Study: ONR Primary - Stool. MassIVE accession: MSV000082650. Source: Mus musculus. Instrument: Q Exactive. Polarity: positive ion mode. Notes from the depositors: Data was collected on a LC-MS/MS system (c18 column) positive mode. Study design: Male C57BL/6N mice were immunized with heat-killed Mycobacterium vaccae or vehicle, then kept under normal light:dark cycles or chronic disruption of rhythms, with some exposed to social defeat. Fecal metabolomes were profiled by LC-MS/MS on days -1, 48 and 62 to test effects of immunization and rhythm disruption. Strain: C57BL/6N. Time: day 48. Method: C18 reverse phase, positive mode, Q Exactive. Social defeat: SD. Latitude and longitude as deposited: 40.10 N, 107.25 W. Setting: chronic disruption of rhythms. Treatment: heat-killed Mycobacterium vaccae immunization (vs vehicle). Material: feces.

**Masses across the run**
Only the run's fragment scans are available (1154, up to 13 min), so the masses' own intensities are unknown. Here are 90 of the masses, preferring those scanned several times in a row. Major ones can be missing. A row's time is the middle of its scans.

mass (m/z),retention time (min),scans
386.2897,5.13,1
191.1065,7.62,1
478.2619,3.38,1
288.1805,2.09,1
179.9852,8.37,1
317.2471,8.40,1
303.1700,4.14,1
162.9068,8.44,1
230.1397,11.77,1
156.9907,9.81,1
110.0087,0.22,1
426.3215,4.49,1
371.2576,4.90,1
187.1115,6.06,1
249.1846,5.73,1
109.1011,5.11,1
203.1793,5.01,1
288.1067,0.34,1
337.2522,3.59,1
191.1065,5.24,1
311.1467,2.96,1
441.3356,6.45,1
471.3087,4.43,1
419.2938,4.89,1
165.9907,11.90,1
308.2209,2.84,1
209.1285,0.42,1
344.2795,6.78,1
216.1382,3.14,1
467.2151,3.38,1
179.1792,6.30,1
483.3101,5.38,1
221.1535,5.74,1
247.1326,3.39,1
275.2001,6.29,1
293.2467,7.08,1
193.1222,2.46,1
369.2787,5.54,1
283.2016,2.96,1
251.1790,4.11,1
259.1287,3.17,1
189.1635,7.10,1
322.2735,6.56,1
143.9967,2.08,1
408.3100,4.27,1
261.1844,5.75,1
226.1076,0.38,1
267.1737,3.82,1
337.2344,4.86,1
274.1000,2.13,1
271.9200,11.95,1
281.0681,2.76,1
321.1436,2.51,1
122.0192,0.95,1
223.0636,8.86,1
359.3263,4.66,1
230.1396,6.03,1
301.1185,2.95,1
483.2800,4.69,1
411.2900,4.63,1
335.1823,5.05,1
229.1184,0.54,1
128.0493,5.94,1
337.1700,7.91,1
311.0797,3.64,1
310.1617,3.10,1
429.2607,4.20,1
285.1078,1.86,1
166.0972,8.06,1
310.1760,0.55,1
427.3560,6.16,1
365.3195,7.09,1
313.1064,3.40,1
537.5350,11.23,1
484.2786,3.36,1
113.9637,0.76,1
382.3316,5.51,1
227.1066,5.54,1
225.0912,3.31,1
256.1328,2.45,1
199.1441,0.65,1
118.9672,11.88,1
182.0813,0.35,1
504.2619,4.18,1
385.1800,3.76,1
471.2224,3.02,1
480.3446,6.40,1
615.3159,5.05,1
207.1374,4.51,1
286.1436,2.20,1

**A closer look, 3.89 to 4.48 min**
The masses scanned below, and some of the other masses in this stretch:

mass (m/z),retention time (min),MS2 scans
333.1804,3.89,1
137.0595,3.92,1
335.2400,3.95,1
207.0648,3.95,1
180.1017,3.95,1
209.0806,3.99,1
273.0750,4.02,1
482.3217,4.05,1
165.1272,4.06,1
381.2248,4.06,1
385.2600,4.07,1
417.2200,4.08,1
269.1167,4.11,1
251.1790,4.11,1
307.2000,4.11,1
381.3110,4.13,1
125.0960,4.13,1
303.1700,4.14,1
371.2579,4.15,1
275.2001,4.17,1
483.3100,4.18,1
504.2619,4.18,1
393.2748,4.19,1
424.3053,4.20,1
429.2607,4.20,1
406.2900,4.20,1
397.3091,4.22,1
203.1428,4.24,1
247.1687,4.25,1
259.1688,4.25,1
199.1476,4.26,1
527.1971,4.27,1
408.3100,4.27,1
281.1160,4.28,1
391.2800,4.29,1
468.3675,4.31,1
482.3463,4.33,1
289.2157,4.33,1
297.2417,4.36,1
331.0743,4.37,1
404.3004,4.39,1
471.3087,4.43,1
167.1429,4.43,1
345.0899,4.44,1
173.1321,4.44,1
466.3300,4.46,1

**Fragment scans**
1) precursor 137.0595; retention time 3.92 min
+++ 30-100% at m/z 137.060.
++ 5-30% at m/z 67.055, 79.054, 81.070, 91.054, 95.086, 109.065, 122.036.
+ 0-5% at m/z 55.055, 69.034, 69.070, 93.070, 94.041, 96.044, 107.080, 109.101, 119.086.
C8H9O2+; most likely C8H8O2 as [M+H]+. No structure assigned.
Assigned peaks: 137.060: C8H9O2+ (precursor) | 122.036: C7H6O2+• | 109.065: C7H9O+ (CO lost) | 93.070: C7H9+ (CO2 lost) | 91.054: C7H7+ (CH2O2 lost) | 81.070: C6H9+ (C2O2 lost) | 79.054: C6H7+ (C2H2O2 lost) | 69.034: C4H5O+ (C4H4O lost) | 67.055: C5H7+ (C3H2O2 lost) | 55.055: C4H7+ (C4H2O2 lost)
Ranked candidates for C8H8O2 [M+H]+: Phenylacetic acid, O=C(O)Cc1ccccc1 (0.10) | 4-Hydroxyphenylacetaldehyde, O=CCc1ccc(O)cc1 (0.04) | not listed (0.86)

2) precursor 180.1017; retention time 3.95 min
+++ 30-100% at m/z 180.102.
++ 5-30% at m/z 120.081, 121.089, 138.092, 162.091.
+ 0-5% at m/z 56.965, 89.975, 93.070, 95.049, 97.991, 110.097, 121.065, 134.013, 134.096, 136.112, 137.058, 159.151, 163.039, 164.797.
Ion formula C10H14NO2+; adduct and structure open.
Assigned peaks: 180.102: C10H14NO2+ (precursor) | 162.091: C10H12NO+ (H2O lost) | 138.092: C8H12NO+ (C2H2O lost) | 136.112: C9H14N+ (CO2 lost) | 134.096: C9H12N+ (CH2O2 lost) | 121.089: C8H11N+• | 121.065: C8H9O+ (C2H5NO lost) | 120.081: C8H10N+ (C2H4O2 lost) | 110.097: C7H12N+ (C3H2O2 lost) | 95.049: C6H7O+ (C4H7NO lost) | 93.070: C7H9+ (C3H5NO2 lost)

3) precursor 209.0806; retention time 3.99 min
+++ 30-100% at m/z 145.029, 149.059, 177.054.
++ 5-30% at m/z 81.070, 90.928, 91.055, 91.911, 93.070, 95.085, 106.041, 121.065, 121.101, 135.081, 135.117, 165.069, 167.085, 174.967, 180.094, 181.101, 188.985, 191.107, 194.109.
C11H13O4+; most likely C11H12O4 as [M+H]+. No structure assigned.
Assigned peaks: 177.054: C10H9O3+ (CH4O lost) | 149.059: C9H9O2+ (C2H4O2 lost) | 145.029: C9H5O2+ | 135.081: C9H11O+ (C2H2O3 lost) | 121.101: C9H13+ (C2O4 lost) | 121.065: C8H9O+ (C3H4O3 lost) | 106.041: C7H6O+• | 95.085: C7H11+ | 93.070: C7H9+ | 91.055: C7H7+ | 81.070: C6H9+
Ranked candidates for C11H12O4 [M+H]+: Methyl ferulate, COC(=O)C=Cc1ccc(O)c(OC)c1 (0.28) | COC(=O)C=CC1=C(OC)CC(=O)C=C1 (in silico) (0.03) | not listed (0.69)

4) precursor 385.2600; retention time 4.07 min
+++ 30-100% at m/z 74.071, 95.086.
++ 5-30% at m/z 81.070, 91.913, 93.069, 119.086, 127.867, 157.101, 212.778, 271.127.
Small ions: 157.101 C12H13+, 119.086 C9H11+, 95.086 C7H11+, 93.069 C7H9+, 81.070 C6H9+, 74.071 C2H8N3+. Tentative formulas, best first: C22H33N4O2+, score 0.10. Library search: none.

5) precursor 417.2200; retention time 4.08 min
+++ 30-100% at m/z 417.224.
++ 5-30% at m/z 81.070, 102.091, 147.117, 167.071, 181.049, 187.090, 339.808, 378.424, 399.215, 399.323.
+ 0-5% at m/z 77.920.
Small ions: 167.071 C9H11O3+, 147.117 C11H15+, 102.091 C5H12NO+, 81.070 C6H9+. No confident formula. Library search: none.

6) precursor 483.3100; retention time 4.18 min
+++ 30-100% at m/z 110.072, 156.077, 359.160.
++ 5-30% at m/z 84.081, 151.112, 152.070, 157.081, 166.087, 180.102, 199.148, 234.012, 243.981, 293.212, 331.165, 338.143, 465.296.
Small ions: 166.087 C9H12NO2+, 156.077 C6H10N3O2+, 152.070 C8H10NO2+, 151.112 C10H15O+, 110.072 C5H8N3+, 84.081 C5H10N+. No confident formula. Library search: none.

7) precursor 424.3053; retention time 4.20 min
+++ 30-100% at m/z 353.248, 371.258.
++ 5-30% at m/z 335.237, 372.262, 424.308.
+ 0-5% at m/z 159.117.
[M+NH4]+ of C24H38O5; probably 3-Dehydrocholic acid, CC(CCC(=O)O)C1CCC2C3C(O)CC4CC(=O)CCC4(C)C3CC(O)C12C or a near isomer. Class: Steroids and steroid derivatives.
Assigned peaks: 424.308: C24H42NO5+ (precursor) | 371.258: C24H35O3+ (2 H2O + NH3 lost) | 353.248: C24H33O2+ | 335.237: C24H31O+
Ranked candidates for C24H38O5 [M+NH4]+: 3-Dehydrocholic acid, CC(CCC(=O)O)C1CCC2C3C(O)CC4CC(=O)CCC4(C)C3CC(O)C12C (0.39) | not listed (0.61)

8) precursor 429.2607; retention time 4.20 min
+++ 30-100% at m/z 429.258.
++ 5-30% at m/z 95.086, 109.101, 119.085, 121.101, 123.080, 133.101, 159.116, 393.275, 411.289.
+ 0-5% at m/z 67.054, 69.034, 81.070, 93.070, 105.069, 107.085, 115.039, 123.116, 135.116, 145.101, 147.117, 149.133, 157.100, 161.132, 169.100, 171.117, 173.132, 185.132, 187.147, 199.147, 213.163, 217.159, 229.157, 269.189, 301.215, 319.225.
Appears at about the same time as scan 7, and together they fit one molecule, C24H38O5, as [M+NH4]+ there and [M+Na]+ here. From this scan alone: Small ions: 171.117 C13H15+, 161.132 C12H17+, 159.116 C12H15+, 149.133 C11H17+, 147.117 C11H15+, 145.101 C11H13+, 133.101 C10H13+, 123.116 C9H15+, 121.101 C9H13+, 115.039 C5H7O3+, 109.101 C8H13+, 107.085 C8H11+, 105.069 C8H9+, 95.086 C7H11+, 93.070 C7H9+, 81.070 C6H9+, 69.034 C4H5O+, 67.054 C5H7+. No confident formula. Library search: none.

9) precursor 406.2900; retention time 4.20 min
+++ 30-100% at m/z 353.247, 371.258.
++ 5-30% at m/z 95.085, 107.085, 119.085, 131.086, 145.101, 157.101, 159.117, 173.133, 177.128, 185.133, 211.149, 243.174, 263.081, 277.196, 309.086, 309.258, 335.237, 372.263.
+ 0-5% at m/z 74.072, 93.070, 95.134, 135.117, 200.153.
Small ions: 159.117 C12H15+, 157.101 C12H13+, 145.101 C11H13+, 131.086 C10H11+, 119.085 C9H11+, 107.085 C8H11+, 95.085 C7H11+. No confident formula. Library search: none.

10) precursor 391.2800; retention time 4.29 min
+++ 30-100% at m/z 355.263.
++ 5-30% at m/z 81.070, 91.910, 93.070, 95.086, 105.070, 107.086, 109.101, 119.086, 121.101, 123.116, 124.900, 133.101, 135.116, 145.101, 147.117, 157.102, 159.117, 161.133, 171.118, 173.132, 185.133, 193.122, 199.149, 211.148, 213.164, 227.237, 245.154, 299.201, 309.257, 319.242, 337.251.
Small ions: 173.132 C13H17+, 161.133 C12H17+, 159.117 C12H15+, 147.117 C11H15+, 145.101 C11H13+, 135.116 C10H15+, 133.101 C10H13+, 123.116 C9H15+, 121.101 C9H13+, 119.086 C9H11+, 109.101 C8H13+, 107.086 C8H11+, 105.070 C8H9+, 95.086 C7H11+, 93.070 C7H9+, 81.070 C6H9+. No confident formula. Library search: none.

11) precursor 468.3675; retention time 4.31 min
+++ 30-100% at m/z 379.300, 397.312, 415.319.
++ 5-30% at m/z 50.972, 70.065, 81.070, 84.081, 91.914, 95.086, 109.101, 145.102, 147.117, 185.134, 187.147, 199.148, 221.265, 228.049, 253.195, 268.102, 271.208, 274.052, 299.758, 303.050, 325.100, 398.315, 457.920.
C27H50NO5+; most likely C27H46O5 as [M+NH4]+. No structure assigned.
Assigned peaks: 397.312: C27H41O2+ | 379.300: C27H39O+ | 253.195: C19H25+ | 199.148: C15H19+ | 147.117: C11H15+ | 145.102: C11H13+ | 109.101: C8H13+ | 95.086: C7H11+ | 81.070: C6H9+
Ranked candidates for C27H46O5 [M+NH4]+: CCC1C(O)C2C(CC(O)C3(C)C(C(C)CC(C)C(=O)O)CCC23)C2(C)CCC(O)CC12 (0.06) | CCCC1C(O)C2C(CC(O)C3(C)C(C(C)CCC(=O)O)CCC23)C2(C)CCC(O)CC12 (0.04) | not listed (0.90)

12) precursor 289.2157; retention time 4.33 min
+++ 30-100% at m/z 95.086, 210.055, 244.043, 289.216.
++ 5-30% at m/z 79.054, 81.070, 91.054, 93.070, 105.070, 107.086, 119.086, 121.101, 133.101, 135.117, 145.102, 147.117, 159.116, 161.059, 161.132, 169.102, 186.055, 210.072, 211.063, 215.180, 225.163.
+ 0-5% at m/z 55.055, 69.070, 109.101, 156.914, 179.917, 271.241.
Ion formula C19H29O2+; adduct and structure open.

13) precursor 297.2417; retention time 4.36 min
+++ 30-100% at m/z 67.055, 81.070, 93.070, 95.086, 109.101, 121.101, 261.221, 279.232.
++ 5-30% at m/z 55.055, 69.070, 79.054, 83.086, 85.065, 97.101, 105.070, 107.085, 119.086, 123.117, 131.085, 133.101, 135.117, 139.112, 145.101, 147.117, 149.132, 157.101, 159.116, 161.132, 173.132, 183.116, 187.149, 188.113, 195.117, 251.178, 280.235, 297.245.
Tentatively the lipid FA 18:1;O2 (C18H34O4, [M+H-H2O]+).
Assigned peaks: 297.245: C18H33O3+ (precursor) | 279.232: C18H31O2+ (H2O lost) | 261.221: C18H29O+ (2 H2O lost) | 161.132: C12H17+ | 159.116: C12H15+ | 157.101: C12H13+ | 149.132: C11H17+ | 147.117: C11H15+ | 145.101: C11H13+ | 139.112: C9H15O+ | 135.117: C10H15+ | 133.101: C10H13+ | 131.085: C10H11+ | 123.117: C9H15+ | 121.101: C9H13+ | 119.086: C9H11+ | 109.101: C8H13+ | 107.085: C8H11+ | 105.070: C8H9+ | 97.101: C7H13+ | 95.086: C7H11+ | 93.070: C7H9+ | 85.065: C5H9O+ | 83.086: C6H11+ | 81.070: C6H9+ | 79.054: C6H7+ | 69.070: C5H9+ | 67.055: C5H7+ | 55.055: C4H7+

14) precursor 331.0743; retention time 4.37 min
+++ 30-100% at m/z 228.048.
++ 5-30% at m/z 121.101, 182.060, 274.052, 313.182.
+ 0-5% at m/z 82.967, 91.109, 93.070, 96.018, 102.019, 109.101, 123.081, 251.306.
Best ion formula, uncertain: C16H15N2O4S+.
Assigned peaks: 228.048: C13H10NOS+ | 182.060: C12H8NO+
Ranked candidates for C16H14N2O4S [M+H]+: CC(C(=O)NCC(=O)O)c1ccc2oc(-c3cccs3)nc2c1 (in silico) (0.12) | not listed (0.88)

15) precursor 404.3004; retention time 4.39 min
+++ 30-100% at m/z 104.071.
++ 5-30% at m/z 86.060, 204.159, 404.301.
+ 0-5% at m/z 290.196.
Best ion formula, uncertain: C21H42NO6+. A better scan would help confirm this.
Assigned peaks: 404.301: C21H42NO6+ (precursor) | 204.159: C10H22NO3+ | 104.071: C4H10NO2+ | 86.060: C4H8NO+

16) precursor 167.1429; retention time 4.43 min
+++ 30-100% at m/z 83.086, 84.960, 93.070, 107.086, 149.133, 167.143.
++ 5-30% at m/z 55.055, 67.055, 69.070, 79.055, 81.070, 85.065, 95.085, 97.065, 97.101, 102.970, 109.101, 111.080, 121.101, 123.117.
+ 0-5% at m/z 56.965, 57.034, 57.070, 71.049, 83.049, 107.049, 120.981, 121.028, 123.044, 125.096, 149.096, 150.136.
Ion formula C11H19O+; adduct and structure open.
Assigned peaks: 167.143: C11H19O+ (precursor) | 149.133: C11H17+ (H2O lost) | 125.096: C8H13O+ (C3H6 lost) | 123.117: C9H15+ (C2H4O lost) | 121.101: C9H13+ (C2H6O lost) | 111.080: C7H11O+ (C4H8 lost) | 109.101: C8H13+ (C3H6O lost) | 107.086: C8H11+ (C3H8O lost) | 97.101: C7H13+ (C4H6O lost) | 97.065: C6H9O+ (C5H10 lost) | 95.085: C7H11+ (C4H8O lost) | 93.070: C7H9+ (C4H10O lost) | 85.065: C5H9O+ (C6H10 lost) | 83.086: C6H11+ (C5H8O lost) | 83.049: C5H7O+ (C6H12 lost) | 81.070: C6H9+ (C5H10O lost) | 79.055: C6H7+ (C5H12O lost) | 71.049: C4H7O+ (C7H12 lost) | 69.070: C5H9+ (C6H10O lost) | 67.055: C5H7+ | 57.070: C4H9+ | 57.034: C3H5O+ | 55.055: C4H7+

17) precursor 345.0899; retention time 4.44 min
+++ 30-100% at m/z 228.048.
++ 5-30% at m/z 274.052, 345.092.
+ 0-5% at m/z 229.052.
Tentative formulas, best first: C17H17N2O4S+, score 0.85. The first would be C17H16N2O4S as [M+H]+. Under C17H17N2O4S+: fragments: 274.052 C14H12NO3S+, 228.048 C13H10NOS+. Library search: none.

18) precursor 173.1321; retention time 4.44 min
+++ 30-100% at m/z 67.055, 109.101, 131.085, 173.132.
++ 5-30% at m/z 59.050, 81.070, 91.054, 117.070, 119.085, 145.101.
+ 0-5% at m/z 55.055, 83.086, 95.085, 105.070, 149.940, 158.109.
Ion formula C13H17+; adduct and structure open. A better scan would help confirm this.
Assigned peaks: 173.132: C13H17+ (precursor) | 145.101: C11H13+ (C2H4 lost) | 131.085: C10H11+ (C3H6 lost) | 119.085: C9H11+ (C4H6 lost) | 117.070: C9H9+ (C4H8 lost) | 109.101: C8H13+ (C5H4 lost) | 91.054: C7H7+ (C6H10 lost) | 83.086: C6H11+ (C7H6 lost) | 81.070: C6H9+ (C7H8 lost) | 67.055: C5H7+ | 55.055: C4H7+

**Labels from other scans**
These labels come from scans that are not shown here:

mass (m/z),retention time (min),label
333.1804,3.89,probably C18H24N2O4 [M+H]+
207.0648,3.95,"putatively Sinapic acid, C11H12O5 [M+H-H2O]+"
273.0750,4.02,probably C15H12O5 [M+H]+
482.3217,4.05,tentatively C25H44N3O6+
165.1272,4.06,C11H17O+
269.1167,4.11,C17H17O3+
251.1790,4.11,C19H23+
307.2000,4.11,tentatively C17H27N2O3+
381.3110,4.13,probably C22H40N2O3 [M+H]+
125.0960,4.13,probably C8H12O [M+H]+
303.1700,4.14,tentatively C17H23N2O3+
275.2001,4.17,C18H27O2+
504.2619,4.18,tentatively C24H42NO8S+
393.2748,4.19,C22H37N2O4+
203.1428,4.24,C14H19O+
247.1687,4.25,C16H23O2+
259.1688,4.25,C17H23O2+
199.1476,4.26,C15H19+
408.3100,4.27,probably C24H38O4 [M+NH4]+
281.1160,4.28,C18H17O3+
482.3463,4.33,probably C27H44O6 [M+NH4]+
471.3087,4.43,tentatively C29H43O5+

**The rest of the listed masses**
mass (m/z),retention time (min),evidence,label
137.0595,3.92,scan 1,probably C8H8O2 [M+H]+
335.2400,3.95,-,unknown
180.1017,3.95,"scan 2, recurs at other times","C10H14NO2+ (perhaps background, or a peak's tail)"
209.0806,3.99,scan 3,probably C11H12O4 [M+H]+
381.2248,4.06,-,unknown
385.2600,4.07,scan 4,unknown
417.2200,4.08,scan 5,unknown
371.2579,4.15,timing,probably [M+H-2H2O]+ of the molecule that gives 424.3053 (likely 3-Dehydrocholic acid or an isomer)
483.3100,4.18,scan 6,unknown
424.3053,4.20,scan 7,"likely 3-Dehydrocholic acid or an isomer, C24H38O5 [M+NH4]+"
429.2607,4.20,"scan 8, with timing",probably [M+Na]+ of the molecule that gives 424.3053 (likely 3-Dehydrocholic acid or an isomer)
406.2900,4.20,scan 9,unknown
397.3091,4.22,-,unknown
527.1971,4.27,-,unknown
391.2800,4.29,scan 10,unknown
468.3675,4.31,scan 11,probably C27H46O5 [M+NH4]+
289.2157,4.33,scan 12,probably C19H29O2+
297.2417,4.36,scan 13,"tentatively FA 18:1;O2, C18H34O4 [M+H-H2O]+"
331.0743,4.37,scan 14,tentatively C16H15N2O4S+
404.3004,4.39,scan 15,tentatively C21H42NO6+
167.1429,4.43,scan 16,C11H19O+
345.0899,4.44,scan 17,unknown
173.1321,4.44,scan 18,probably C13H17+
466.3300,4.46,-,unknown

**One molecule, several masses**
- At 4.20 min, 3 masses probably come from one molecule, likely 3-Dehydrocholic acid or an isomer (C24H38O5): 424.3053 [M+NH4]+, 429.2607 [M+Na]+ and 371.2579 [M+H-2H2O]+.